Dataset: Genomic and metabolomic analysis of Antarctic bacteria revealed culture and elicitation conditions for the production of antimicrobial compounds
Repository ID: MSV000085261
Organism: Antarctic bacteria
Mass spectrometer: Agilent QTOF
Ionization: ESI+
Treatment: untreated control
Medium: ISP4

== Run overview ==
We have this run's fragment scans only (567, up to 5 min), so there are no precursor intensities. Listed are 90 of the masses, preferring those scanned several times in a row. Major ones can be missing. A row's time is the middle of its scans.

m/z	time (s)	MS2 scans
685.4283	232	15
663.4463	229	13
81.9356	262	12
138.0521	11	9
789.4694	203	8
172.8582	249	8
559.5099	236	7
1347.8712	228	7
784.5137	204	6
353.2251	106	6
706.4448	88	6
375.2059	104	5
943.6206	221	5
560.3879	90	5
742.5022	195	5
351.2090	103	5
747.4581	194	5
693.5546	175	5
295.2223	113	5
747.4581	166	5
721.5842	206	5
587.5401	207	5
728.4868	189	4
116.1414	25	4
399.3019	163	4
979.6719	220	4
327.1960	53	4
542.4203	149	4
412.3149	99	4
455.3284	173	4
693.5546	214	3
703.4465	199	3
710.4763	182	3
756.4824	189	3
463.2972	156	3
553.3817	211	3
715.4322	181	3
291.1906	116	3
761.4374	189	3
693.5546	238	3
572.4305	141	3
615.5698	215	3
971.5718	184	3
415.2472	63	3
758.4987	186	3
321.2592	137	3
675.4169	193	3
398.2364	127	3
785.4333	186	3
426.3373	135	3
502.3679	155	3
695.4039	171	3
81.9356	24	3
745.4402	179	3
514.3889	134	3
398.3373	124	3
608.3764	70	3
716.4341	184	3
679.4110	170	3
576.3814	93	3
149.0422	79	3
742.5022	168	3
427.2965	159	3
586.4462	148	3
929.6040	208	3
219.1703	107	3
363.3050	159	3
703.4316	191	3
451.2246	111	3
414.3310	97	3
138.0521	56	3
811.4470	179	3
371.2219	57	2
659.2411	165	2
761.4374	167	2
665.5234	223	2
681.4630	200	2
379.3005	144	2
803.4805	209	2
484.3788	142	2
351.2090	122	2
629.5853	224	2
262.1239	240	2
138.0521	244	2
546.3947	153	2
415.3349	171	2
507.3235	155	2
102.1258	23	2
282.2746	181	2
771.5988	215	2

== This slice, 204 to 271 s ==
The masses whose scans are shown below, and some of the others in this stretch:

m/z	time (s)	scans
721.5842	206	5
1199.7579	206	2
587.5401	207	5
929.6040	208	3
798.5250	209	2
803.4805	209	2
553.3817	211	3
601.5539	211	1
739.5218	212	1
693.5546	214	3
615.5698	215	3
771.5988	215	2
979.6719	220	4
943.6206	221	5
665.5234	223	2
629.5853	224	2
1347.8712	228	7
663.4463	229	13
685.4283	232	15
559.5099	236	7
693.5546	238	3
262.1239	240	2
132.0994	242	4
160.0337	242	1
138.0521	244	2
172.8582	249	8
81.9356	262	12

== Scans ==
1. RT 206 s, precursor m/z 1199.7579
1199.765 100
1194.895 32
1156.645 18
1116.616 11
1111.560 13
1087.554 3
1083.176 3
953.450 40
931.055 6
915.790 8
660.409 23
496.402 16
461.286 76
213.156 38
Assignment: Best ion formula, uncertain: C73H108NaO12+. This scan alone may not settle the call.

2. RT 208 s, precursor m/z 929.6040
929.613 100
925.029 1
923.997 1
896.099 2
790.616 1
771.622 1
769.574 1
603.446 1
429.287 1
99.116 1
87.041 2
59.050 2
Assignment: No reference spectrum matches. No confident formula. Small ions: 99.116 C7H15+, 59.050 C3H7O+.

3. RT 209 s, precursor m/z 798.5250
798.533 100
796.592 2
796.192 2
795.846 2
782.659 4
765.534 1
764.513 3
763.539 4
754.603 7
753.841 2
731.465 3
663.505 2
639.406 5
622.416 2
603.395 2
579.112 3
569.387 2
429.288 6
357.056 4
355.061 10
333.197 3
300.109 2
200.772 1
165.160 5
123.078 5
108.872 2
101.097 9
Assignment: Best ion formula, uncertain: C43H74NO12+. What was isolated is the M+2 isotope of that ion.

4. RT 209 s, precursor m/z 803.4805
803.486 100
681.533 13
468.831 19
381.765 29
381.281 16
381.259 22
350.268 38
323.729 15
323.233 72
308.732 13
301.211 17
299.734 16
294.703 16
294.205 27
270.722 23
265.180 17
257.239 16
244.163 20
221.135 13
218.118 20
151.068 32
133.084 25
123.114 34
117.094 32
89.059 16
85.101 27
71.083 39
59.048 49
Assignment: Best ion formula, uncertain: C43H70NaO12+. What was isolated is the M+2 isotope of that ion. Estimated probability 0.59.

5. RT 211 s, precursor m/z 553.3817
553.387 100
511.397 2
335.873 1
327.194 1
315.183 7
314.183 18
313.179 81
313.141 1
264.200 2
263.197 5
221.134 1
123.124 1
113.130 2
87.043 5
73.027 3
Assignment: C30H58NaO5S+; most likely C30H58O5S as [M+Na]+. No structure assigned. Estimated probability 0.70.
Candidates for C30H58O5S [M+Na]+, with the chance of each: Didodecyl 3,3'-sulphinylbispropionate, CCCCCCCCCCCCOC(=O)CC[S+]([O-])CCC(=O)OCCCCCCCCCCCC (0.37); something else (0.63)
Annotated peaks: m/z 87.043 C4H7O2+; m/z 553.387 C30H58NaO5S+ (precursor)

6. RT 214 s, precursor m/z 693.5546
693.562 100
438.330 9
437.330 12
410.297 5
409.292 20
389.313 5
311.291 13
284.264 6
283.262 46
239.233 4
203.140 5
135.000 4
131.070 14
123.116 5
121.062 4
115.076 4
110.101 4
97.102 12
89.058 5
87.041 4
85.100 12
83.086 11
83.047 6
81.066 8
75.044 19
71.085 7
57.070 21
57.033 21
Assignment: Best ion formula, uncertain: C40H78NaO7+. This scan alone may not settle the call. Estimated probability 0.67.
Annotated peaks: m/z 57.033 C3H5O+; m/z 57.070 C4H9+; m/z 71.085 C5H11+; m/z 75.044 C3H7O2+; m/z 83.047 C3H8NaO+; m/z 83.086 C6H11+; m/z 85.100 C6H13+; m/z 97.102 C7H13+; m/z 115.076 C6H11O2+; m/z 121.062 C6H10NaO+; m/z 123.116 C9H15+; m/z 131.070 C6H11O3+; m/z 283.262 C18H35O2+; m/z 311.291 C20H39O2+; m/z 409.292 C22H42NaO5+; m/z 693.562 C40H78NaO7+ (precursor)

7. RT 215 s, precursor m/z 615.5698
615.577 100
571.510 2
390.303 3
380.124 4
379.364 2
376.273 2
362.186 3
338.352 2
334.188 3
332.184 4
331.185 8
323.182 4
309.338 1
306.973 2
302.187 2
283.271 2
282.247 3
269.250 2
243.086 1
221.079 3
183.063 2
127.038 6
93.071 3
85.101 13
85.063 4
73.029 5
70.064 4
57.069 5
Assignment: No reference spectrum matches. No confident formula. Small ions: 93.071 C7H9+, 85.101 C6H13+, 73.029 C3H5O2+, 70.064 C4H8N+, 57.069 C4H9+. Commonly read as 70.064 (proline immonium), though other structures fit.

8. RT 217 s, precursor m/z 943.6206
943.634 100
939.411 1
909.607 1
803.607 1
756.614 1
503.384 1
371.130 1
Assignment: Best ion formula, uncertain: C49H93NaO13P+. Estimated probability 0.55.

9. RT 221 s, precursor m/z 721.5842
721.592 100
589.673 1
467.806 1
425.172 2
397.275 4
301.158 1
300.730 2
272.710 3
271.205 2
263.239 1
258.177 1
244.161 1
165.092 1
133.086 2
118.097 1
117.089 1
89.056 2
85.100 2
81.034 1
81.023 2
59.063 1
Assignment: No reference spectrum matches. No confident formula. Small ions: 118.097 C4H12N3O+, 85.100 C6H13+.

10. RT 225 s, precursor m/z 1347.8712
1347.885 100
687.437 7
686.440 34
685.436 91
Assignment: Composition C84H126NaO8P2+; not identified further. Another ion of the same compound would help confirm this. Much of the strong signal is not assigned to this ion.

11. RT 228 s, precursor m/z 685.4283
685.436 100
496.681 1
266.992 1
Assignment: Composition C42H63NaO4P+; not identified further. Another ion of the same compound would help confirm this.

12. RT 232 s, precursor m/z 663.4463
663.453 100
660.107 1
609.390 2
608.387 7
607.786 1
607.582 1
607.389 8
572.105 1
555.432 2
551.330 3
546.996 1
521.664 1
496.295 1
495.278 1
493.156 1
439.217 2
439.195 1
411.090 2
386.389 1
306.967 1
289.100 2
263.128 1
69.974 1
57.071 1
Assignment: Composition C42H64O4P+; not identified further. This scan alone may not settle the call.

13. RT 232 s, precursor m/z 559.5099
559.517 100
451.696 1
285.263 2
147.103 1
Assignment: C34H68N2NaO2+; most likely C34H68N2O2 as [M+Na]+. No structure assigned. Another ion of the same compound would help confirm this. Estimated probability 0.84.

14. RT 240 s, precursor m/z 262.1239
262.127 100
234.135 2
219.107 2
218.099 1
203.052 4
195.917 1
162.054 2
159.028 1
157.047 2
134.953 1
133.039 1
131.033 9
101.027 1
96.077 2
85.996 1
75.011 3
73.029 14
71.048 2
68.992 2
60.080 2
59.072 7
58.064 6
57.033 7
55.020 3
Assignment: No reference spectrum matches. No confident formula. Losses from the precursor: C3H9N to 203.052. Small ions: 73.029 C3H5O2+, 60.080 C3H10N+, 58.064 C3H8N+, 57.033 C3H5O+.

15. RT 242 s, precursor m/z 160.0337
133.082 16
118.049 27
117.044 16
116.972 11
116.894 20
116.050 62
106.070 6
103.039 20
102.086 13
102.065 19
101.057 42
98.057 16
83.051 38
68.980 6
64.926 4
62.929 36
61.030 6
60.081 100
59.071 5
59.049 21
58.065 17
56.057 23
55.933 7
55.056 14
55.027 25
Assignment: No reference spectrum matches. No confident formula.

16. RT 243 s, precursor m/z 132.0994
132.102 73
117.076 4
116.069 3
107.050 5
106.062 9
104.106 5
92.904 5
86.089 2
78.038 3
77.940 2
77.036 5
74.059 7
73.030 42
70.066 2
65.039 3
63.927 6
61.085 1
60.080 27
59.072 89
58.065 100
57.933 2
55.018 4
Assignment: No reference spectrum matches. No confident formula. Small ions: 74.059 C3H8NO+, 60.080 C3H10N+, 58.065 C3H8N+.

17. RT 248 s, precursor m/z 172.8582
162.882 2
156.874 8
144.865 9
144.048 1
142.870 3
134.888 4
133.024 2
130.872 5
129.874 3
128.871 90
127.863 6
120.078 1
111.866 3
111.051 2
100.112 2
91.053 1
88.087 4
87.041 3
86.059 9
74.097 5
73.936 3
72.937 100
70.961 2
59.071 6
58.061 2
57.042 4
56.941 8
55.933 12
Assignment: Likely inorganic or metal-containing ion. Estimated probability 0.80.

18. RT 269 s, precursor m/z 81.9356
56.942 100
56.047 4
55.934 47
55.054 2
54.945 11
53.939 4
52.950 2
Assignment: Likely inorganic or metal-containing ion. Estimated probability 0.80.

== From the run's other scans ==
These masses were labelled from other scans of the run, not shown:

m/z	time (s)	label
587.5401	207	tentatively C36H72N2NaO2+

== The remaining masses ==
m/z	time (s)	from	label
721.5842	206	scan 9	no label
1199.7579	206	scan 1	tentatively C73H108NaO12+
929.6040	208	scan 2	no label
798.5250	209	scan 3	perhaps an isotope peak of C43H74NO12+
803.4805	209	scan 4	perhaps an isotope peak of C43H70NaO12+
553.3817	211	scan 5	probably C30H58O5S [M+Na]+
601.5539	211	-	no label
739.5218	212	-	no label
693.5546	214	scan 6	tentatively C40H78NaO7+
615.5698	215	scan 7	no label
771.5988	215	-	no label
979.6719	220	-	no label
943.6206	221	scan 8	tentatively C49H93NaO13P+
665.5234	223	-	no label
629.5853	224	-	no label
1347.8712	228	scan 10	probably C84H126NaO8P2+ (the spectrum may be mixed)
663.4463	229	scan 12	probably C42H64O4P+
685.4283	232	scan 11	probably C42H63NaO4P+
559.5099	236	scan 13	probably C34H68N2O2 [M+Na]+
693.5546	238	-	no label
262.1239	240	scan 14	no label
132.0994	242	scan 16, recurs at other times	no label (perhaps background, or a peak's tail)
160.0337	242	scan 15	no label
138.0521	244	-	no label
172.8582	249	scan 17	probably an inorganic or metal-containing ion
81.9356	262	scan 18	probably an inorganic or metal-containing ion